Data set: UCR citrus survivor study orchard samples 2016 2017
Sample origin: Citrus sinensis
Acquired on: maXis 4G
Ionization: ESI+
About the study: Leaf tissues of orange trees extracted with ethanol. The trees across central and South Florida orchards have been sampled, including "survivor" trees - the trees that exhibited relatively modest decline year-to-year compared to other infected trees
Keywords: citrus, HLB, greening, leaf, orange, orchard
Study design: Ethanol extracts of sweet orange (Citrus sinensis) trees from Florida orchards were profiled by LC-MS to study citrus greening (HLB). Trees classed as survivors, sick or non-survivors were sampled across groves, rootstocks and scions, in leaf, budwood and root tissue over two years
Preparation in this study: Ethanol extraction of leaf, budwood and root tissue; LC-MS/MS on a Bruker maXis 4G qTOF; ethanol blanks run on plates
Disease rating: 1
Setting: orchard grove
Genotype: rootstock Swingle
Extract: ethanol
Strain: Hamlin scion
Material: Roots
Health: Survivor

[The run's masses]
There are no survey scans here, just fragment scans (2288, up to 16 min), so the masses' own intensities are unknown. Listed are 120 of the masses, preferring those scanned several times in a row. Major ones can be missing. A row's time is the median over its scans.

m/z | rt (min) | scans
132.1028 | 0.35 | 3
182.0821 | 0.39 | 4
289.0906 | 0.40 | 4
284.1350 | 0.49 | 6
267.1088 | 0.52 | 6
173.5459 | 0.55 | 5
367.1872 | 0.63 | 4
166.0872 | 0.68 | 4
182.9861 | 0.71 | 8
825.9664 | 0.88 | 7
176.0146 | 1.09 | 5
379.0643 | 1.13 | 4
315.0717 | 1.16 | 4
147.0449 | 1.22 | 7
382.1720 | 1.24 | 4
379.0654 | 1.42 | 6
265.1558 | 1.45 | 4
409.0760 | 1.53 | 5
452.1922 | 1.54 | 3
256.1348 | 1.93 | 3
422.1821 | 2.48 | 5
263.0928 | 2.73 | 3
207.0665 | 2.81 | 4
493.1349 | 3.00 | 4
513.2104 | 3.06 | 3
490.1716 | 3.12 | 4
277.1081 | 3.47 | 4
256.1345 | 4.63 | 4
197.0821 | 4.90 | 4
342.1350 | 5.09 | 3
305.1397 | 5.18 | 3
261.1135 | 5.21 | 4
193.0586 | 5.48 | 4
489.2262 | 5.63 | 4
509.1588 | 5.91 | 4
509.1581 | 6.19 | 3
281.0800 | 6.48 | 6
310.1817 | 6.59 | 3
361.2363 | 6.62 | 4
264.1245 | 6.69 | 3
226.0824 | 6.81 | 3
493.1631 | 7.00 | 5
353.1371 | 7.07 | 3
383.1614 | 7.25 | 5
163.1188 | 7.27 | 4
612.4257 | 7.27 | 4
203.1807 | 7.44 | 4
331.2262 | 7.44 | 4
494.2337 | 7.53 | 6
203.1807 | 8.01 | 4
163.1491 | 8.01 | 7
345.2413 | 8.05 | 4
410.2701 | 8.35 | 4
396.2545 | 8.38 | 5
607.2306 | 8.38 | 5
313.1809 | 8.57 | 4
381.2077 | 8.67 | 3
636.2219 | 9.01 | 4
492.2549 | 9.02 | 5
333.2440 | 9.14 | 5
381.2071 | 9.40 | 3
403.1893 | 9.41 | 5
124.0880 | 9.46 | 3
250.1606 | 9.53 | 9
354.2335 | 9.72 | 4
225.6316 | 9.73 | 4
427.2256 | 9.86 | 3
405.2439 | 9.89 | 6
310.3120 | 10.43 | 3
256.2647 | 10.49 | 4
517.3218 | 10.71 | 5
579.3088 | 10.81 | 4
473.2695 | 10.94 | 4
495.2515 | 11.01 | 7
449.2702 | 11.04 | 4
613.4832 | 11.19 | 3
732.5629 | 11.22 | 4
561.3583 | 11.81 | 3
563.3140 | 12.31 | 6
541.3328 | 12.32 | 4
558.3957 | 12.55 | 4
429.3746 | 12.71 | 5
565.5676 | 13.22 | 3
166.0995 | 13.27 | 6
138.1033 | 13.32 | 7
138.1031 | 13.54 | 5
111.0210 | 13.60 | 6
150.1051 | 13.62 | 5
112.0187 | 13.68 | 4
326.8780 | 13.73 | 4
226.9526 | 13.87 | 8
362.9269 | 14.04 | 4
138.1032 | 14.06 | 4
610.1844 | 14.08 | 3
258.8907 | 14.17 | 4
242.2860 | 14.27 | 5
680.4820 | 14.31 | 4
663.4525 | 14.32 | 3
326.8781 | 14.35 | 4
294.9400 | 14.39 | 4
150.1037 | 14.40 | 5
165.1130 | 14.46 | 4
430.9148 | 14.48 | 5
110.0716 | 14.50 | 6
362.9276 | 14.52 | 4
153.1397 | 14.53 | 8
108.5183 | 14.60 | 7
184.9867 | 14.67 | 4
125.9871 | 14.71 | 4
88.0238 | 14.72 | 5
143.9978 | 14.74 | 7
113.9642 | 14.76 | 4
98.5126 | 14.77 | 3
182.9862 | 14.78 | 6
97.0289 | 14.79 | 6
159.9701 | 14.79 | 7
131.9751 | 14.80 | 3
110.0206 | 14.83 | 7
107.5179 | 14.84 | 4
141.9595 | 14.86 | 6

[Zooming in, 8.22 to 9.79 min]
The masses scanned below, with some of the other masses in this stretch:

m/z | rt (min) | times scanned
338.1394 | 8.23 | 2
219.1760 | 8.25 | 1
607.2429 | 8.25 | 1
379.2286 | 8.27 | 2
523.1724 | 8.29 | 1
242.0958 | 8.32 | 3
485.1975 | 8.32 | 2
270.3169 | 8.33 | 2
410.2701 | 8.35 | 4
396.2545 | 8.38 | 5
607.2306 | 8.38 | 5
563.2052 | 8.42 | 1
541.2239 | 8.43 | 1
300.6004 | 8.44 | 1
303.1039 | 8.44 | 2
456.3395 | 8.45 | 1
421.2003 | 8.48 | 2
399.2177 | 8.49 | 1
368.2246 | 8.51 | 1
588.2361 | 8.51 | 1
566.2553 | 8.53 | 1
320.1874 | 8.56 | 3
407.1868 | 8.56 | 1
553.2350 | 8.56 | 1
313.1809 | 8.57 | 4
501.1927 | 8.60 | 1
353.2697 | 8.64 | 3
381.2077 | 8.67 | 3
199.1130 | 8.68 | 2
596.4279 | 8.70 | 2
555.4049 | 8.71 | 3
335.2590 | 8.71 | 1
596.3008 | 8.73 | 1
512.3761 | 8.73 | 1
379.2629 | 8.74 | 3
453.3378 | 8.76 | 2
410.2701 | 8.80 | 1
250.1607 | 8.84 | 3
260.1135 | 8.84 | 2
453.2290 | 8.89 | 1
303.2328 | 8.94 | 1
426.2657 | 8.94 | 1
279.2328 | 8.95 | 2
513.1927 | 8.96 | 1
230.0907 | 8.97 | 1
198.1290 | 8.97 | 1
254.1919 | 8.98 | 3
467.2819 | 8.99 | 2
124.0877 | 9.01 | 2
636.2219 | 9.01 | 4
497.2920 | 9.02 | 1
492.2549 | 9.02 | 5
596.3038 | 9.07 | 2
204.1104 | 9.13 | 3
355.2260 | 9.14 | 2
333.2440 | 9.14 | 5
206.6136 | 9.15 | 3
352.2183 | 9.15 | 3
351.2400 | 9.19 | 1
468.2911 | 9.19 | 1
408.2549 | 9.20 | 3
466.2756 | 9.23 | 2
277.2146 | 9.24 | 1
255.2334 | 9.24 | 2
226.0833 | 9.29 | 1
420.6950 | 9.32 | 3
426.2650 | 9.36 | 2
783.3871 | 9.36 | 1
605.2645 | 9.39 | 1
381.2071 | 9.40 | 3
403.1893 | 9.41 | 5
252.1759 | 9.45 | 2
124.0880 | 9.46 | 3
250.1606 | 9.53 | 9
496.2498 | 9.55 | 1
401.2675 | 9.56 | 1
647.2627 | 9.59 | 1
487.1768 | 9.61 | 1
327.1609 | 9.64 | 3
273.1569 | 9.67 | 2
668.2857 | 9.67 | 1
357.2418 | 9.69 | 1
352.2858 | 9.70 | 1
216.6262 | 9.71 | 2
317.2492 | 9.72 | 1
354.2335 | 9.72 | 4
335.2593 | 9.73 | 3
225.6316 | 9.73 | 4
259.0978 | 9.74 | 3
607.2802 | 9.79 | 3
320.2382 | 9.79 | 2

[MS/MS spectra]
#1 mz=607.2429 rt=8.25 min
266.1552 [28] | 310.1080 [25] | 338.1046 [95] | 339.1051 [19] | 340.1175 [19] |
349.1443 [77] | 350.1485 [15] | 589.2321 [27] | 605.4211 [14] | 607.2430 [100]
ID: Tentative composition C36H35N2O7+. Confidence 0.60. Class: Benzoxepines.
Assigned peaks: 607.2430 C36H35N2O7+ (precursor); 589.2321 C36H33N2O6+; 349.1443 C22H21O4+; 340.1175 C19H18NO5+; 310.1080 C18H16NO4+; 266.1552 C18H20NO+
Ranked candidates for C36H34N2O7 [M+H]+: Cancentrine, COc1ccc2c(c1O)Oc1c(OC)ccc3c1C1=C2C(=O)C2(CC4C5Cc6ccc(OC)c7c6C4(CCN5C)C2O7)N1CC3, p=38%; COc1ccc2c(c1O)Oc1c(OC)ccc3c1C1=C2C(O)C2(C=C4C5Cc6ccc(OC)c7c6C4(CCN5C)C2O7)N1CC3 (in silico), p=3%; not listed, p=59%

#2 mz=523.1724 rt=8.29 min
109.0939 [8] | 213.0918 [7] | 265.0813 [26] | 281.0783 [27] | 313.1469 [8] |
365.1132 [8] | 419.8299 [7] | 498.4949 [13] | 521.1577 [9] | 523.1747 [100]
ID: No formula scored well. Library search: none.

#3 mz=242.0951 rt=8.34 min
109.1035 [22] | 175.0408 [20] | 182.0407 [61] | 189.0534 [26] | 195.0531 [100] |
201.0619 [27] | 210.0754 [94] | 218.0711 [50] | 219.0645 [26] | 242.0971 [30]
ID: No formula scored well. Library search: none.

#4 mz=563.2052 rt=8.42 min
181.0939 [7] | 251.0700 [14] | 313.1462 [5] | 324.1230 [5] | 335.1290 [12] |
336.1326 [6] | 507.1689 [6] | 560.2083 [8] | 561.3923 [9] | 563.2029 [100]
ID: Composition C33H32NaO7+; not identified further. This ion alone may not settle the call.

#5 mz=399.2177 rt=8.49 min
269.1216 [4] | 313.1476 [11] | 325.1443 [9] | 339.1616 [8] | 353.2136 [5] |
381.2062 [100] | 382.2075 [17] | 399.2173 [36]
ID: Likely formula C24H30O5 ([M+H]+, ion C24H31O5+). Confidence 0.95. Class: Coumarins and derivatives.
Assigned peaks: 399.2173 C24H31O5+ (precursor); 381.2062 C24H29O4+; 353.2136 C23H29O3+; 339.1616 C21H23O4+; 325.1443 C20H21O4+

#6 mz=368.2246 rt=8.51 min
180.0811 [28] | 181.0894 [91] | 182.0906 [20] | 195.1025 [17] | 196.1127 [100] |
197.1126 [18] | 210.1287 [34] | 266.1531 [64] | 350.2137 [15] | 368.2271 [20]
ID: Composition C23H30NO3+; not identified further. Confidence 0.99.
Assigned peaks: 350.2137 C23H28NO2+; 266.1531 C18H20NO+; 210.1287 C15H16N+; 196.1127 C14H14N+; 195.1025 C11H15O3+; 180.0811 C13H10N+

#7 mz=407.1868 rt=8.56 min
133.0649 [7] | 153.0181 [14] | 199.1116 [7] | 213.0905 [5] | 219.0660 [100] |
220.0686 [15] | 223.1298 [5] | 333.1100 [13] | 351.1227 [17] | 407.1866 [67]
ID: Likely formula C25H26O5 ([M+H]+, ion C25H27O5+). Confidence 0.88.
Assigned peaks: 351.1227 C21H19O5+; 333.1100 C21H17O4+; 219.0660 C12H11O4+; 213.0905 C14H13O2+; 199.1116 C14H15O+; 153.0181 C7H5O4+; 133.0649 C9H9O+
Ranked candidates for C25H26O5 [M+H]+: CC(C)=CCc1cccc(C2CC(=O)c3c(O)cc4c(c3O2)C=CC(C)(C)O4)c1O, p=8%; CC(C)=CCc1cc(C2CC(=O)c3c(O)cc4c(c3O2)C=CC(C)(C)O4)ccc1O, p=5%; not listed, p=87%

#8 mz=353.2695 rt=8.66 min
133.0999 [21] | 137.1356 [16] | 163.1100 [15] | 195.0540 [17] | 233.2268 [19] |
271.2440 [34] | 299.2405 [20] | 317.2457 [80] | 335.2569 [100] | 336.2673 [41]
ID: Composition C21H37O4+; not identified further. Confidence 0.98.
Assigned peaks: 335.2569 C21H35O3+; 317.2457 C21H33O2+; 271.2440 C20H31+; 233.2268 C17H29+; 133.0999 C10H13+

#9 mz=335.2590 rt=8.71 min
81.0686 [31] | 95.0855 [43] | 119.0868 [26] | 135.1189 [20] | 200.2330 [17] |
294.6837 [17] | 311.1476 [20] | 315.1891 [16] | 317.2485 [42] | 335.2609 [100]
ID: Composition C21H35O3+; not identified further.

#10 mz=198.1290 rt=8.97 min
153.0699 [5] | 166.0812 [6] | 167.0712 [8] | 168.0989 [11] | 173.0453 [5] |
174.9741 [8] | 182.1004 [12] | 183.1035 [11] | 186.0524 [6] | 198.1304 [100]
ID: Losses from the precursor: C2H7N to 153.0699. No formula scored well. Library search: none.

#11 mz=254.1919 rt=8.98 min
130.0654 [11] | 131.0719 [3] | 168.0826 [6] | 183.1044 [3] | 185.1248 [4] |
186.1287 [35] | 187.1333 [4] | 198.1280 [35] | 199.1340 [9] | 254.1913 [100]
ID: Tentative composition C18H24N+. Confidence 0.59.
Assigned peaks: 254.1913 C18H24N+ (precursor); 198.1280 C14H16N+; 186.1287 C13H16N+; 130.0654 C9H8N+

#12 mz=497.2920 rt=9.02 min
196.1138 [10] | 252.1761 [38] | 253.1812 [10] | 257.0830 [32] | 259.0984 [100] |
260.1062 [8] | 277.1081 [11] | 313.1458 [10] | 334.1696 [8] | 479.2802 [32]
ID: Composition C30H41O6+; not identified further. Confidence 0.93.
Assigned peaks: 479.2802 C30H39O5+; 277.1081 C15H17O5+; 259.0984 C15H15O4+

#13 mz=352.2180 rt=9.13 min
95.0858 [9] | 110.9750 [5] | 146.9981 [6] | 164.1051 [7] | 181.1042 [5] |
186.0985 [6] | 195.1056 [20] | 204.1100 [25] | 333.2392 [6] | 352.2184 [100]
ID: Small ions: 95.0858 C7H11+. No formula scored well. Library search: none.

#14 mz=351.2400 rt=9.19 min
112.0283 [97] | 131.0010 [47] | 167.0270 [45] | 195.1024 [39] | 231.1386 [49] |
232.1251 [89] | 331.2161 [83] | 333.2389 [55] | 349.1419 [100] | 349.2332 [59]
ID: No formula scored well. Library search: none.

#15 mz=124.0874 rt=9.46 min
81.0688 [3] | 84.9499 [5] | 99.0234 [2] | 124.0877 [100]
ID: Tentative composition C6H10N3+.

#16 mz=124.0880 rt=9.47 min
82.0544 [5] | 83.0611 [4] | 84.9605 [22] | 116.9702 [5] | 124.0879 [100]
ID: Tentative composition C6H10N3+. A better scan would help confirm this.

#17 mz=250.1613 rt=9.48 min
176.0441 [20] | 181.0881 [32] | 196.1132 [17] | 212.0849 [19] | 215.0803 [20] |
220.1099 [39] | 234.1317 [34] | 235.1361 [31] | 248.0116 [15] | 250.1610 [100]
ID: Composition C18H20N+; not identified further. A better scan would help confirm this.

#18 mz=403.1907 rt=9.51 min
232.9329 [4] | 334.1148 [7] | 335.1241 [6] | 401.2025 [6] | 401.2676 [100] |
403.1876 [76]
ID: Tentative composition C24H28NaO4+. A better scan would help confirm this. Some main peaks are unassigned, so the spectrum may be mixed.

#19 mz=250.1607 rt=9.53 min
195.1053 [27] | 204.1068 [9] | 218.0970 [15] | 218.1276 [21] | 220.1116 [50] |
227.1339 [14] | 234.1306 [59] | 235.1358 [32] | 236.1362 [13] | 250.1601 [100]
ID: Composition C18H20N+; not identified further. A better scan would help confirm this.

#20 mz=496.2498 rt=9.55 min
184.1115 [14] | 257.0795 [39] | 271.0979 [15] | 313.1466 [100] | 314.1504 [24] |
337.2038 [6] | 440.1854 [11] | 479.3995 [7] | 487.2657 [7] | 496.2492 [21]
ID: Tentative composition C32H34NO4+. A better scan would help confirm this. Confidence 0.75.
Assigned peaks: 496.2492 C32H34NO4+ (precursor); 440.1854 C28H26NO4+; 271.0979 C16H15O4+; 257.0795 C15H13O4+; 184.1115 C13H14N+

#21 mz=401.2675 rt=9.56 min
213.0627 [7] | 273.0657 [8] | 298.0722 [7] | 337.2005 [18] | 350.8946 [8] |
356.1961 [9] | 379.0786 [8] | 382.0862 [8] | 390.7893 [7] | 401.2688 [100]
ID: Tentative composition C23H38NaO4+. This ion alone may not settle the call.

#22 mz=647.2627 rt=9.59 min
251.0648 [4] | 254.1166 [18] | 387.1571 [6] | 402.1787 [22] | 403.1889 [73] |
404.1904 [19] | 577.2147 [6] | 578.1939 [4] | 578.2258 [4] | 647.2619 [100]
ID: Likely formula C38H40O8 ([M+Na]+, ion C38H40NaO8+). Confidence 0.91. Class: Coumarins and derivatives. A better scan would help confirm this.
Assigned peaks: 647.2619 C38H40NaO8+ (precursor); 577.2147 C34H34NaO7+
Ranked candidates for C38H40O8 [M+Na]+: C=CC(C)(C)c1cc2c(OC3c4c(ccc5ccc(=O)oc45)OC(C)(C)C3O)c3c(c(C(C)(C)C=C)c2oc1=O)OC(C)(C)C=C3, p=27%; not listed, p=73%

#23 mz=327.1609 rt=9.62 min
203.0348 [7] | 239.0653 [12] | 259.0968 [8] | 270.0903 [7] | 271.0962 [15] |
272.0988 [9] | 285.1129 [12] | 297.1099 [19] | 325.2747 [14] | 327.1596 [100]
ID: Tentative composition C20H23O4+.

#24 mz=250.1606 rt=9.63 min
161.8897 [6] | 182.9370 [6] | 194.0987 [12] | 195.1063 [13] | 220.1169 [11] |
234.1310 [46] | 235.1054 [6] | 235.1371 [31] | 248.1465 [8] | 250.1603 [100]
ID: Composition C18H20N+; not identified further. A better scan would help confirm this.

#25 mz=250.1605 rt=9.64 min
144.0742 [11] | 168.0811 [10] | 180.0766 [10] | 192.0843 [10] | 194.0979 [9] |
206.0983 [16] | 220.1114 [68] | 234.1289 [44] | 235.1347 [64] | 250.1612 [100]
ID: Losses from the precursor: C4H8 to 194.0979. Tentative formulas, best first: C18H20N+, score 0.70. The first would be C18H19N as [M+H]+. If C18H20N+: fragment formulas: 234.1289 C17H16N+, 220.1114 C16H14N+, 168.0811 C12H10N+. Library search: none.

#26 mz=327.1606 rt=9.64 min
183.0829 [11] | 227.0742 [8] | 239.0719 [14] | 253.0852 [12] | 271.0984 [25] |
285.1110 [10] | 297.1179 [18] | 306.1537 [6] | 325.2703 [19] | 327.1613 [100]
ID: Composition C20H23O4+; not identified further. A better scan would help confirm this.

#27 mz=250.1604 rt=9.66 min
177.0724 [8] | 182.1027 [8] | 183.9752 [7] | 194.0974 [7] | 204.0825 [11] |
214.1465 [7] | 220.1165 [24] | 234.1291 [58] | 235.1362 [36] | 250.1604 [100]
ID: Likely formula C18H19N ([M+H]+, ion C18H20N+). Confidence 0.81.
Assigned peaks: 250.1604 C18H20N+ (precursor); 234.1291 C17H16N+; 194.0974 C14H12N+
Ranked candidates for C18H19N [M+H]+: 2,2,4-trimethyl-6-phenyl-1H-quinoline, CC1=CC(C)(C)Nc2ccc(-c3ccccc3)cc21, p=14%; not listed, p=86%

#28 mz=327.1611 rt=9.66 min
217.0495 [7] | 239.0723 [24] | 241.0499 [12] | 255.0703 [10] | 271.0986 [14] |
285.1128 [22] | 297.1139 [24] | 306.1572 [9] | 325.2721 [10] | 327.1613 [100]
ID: Tentative composition C20H23O4+.

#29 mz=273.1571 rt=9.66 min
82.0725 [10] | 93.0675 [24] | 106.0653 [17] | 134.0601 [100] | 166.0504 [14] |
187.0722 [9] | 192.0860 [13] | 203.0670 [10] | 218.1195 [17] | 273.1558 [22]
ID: Tentative composition C14H22N2NaO2+. Confidence 0.52.
Assigned peaks: 273.1558 C14H22N2NaO2+ (precursor); 187.0722 C10H12NaO2+; 134.0601 C8H8NO+; 106.0653 C7H8N+

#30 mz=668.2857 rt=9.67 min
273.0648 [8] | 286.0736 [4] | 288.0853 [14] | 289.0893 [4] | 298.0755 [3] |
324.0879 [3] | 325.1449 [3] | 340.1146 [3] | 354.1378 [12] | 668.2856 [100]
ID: Likely formula C39H41NO9 ([M+H]+, ion C39H42NO9+). Confidence 0.88. Class: Quinolines and derivatives.
Assigned peaks: 668.2856 C39H42NO9+ (precursor); 325.1449 C20H21O4+; 324.0879 C18H14NO5+; 288.0853 C15H14NO5+
Ranked candidates for C39H41NO9 [M+H]+: C=CC(C)(C)c1cc2c(O)c3c(c(C(C)(C)C=C)c2oc1=O)OC(C)(C)CC3c1c(OC)cc(O)c2c(=O)c3ccc(O)c(OC)c3[nH]c12, p=18%; not listed, p=82%

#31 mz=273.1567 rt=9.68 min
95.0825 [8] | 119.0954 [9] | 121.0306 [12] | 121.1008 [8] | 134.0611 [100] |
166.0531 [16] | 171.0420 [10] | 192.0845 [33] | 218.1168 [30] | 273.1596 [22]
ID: Small ions: 121.1008 C9H13+. No formula scored well. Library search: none.

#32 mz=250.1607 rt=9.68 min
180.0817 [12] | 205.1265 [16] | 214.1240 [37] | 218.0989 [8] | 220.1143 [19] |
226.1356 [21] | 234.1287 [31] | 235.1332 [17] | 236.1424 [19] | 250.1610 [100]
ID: Tentative composition C18H20N+. A better scan would help confirm this.

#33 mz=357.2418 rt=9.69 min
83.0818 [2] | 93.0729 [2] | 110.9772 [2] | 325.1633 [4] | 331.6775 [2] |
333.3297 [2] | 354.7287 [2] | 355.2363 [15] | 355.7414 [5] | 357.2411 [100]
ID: Tentative composition C21H34NaO3+. This ion alone may not settle the call.

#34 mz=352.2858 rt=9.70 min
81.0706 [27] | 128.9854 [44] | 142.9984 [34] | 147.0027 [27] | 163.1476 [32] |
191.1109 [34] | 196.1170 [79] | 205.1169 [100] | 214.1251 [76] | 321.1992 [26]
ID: Tentative composition C21H38NO3+. Some main peaks are unassigned, so the spectrum may be mixed.

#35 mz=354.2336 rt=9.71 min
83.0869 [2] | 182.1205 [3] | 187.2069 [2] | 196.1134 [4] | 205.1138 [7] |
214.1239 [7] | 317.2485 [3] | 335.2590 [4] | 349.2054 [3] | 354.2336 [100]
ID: No formula scored well. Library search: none.

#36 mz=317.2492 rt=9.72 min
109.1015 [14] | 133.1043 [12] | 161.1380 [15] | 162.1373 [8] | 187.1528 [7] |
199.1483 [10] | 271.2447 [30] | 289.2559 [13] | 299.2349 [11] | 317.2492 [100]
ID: Composition C21H33O2+; not identified further. A better scan would help confirm this.

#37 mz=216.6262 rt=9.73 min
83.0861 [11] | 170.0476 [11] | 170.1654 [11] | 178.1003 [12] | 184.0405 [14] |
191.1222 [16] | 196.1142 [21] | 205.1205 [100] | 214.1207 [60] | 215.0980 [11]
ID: No formula scored well. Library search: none.

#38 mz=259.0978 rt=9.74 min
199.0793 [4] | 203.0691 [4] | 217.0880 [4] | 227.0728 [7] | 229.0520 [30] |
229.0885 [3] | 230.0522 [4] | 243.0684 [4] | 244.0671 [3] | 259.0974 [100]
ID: Likely formula C15H14O4 ([M+H]+, ion C15H15O4+).

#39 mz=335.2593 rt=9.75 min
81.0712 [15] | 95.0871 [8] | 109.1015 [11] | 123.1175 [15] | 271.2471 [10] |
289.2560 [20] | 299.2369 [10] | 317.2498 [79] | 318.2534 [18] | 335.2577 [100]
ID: Composition C21H35O3+; not identified further. Confidence 0.99.
Assigned peaks: 335.2577 C21H35O3+ (precursor); 317.2498 C21H33O2+; 299.2369 C21H31O+; 123.1175 C9H15+; 109.1015 C8H13+; 81.0712 C6H9+

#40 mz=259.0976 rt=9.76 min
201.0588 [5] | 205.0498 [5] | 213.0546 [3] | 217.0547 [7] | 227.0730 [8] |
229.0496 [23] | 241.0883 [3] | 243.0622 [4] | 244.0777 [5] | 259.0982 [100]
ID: Likely formula C15H14O4 ([M+H]+, ion C15H15O4+).

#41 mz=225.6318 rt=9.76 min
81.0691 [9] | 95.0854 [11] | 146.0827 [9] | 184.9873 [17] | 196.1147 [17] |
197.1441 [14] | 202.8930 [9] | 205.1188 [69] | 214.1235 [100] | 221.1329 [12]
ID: No formula scored well. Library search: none.

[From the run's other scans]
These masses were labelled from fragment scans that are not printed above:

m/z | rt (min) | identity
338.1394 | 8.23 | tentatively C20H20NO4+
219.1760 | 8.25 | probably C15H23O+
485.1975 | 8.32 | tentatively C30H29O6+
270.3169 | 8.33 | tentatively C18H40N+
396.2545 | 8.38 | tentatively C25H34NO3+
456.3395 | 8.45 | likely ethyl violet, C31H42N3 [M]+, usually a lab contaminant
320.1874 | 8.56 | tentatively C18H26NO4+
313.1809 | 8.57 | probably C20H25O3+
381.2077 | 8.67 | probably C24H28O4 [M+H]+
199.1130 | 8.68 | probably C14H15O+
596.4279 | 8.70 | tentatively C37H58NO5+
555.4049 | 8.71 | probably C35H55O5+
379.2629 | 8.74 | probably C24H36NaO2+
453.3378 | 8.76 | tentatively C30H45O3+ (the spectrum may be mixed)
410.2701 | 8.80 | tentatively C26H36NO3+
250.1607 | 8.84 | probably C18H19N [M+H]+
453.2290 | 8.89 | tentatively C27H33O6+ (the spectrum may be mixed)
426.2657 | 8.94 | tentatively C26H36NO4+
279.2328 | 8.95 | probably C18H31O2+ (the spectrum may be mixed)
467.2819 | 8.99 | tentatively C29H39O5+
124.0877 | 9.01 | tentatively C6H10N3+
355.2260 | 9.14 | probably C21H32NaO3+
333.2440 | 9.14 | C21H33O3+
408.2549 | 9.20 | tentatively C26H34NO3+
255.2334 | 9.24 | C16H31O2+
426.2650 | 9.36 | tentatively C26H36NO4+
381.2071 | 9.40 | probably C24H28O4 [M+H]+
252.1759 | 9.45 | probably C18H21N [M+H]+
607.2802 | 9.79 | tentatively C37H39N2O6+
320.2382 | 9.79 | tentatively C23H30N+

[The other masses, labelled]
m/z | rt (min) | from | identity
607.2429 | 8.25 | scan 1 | tentatively C36H35N2O7+
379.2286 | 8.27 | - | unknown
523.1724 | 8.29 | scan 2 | unknown
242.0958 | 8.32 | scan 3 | unknown
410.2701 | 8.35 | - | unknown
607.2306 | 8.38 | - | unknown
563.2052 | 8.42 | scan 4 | probably C33H32NaO7+
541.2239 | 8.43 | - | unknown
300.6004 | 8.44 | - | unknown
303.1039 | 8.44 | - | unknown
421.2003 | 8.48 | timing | probably [M+Na]+ of the molecule that gives 399.2177 (C24H30O5)
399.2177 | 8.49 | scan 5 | probably C24H30O5 [M+H]+
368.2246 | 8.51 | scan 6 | C23H30NO3+
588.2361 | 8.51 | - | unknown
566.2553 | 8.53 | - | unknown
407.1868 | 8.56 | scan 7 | probably C25H26O5 [M+H]+
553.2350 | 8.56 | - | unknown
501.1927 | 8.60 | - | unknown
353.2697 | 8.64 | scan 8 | C21H37O4+
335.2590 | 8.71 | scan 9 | probably C21H35O3+
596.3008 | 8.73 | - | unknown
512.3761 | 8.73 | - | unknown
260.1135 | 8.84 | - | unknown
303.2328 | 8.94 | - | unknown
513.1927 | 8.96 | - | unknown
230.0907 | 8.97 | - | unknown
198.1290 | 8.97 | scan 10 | unknown
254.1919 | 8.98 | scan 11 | tentatively C18H24N+
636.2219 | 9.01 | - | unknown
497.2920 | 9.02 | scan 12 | C30H41O6+
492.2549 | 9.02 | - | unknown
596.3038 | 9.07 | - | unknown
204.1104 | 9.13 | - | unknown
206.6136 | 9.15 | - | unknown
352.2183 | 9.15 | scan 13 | unknown
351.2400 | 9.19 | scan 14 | unknown
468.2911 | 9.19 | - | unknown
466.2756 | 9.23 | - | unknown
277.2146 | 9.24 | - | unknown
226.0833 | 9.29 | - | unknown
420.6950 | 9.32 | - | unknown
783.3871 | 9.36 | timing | probably [2M+Na]+ of the molecule that gives 381.2071 (C24H28O4)
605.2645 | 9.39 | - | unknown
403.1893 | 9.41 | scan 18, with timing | probably [M+Na]+ of the molecule that gives 381.2071 (C24H28O4)
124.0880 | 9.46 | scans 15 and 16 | tentatively C6H10N3+
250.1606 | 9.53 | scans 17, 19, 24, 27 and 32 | probably C18H19N [M+H]+
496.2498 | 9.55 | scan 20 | tentatively C32H34NO4+
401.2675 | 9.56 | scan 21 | tentatively C23H38NaO4+
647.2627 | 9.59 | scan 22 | probably C38H40O8 [M+Na]+
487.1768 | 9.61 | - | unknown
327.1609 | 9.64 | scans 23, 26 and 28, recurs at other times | tentatively C20H23O4+ (perhaps background, or a peak's tail)
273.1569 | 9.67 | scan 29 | tentatively C14H22N2NaO2+
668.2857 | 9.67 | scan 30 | probably C39H41NO9 [M+H]+
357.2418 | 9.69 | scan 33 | tentatively C21H34NaO3+
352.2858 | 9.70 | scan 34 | tentatively C21H38NO3+ (the spectrum may be mixed)
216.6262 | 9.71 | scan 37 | unknown
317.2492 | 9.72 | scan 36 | probably C21H33O2+
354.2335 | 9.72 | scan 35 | unknown
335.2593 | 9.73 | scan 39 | C21H35O3+
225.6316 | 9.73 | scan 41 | unknown
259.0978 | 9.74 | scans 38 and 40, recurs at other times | probably C15H14O4 [M+H]+ (perhaps background, or a peak's tail)

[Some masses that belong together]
- At 8.49 min, 2 masses probably come from one molecule, C24H30O5: 399.2177 [M+H]+ and 421.2003 [M+Na]+.
- At 9.40 min, 3 masses probably come from one molecule, C24H28O4: 381.2071 [M+H]+, 403.1893 [M+Na]+ and 783.3871 [2M+Na]+.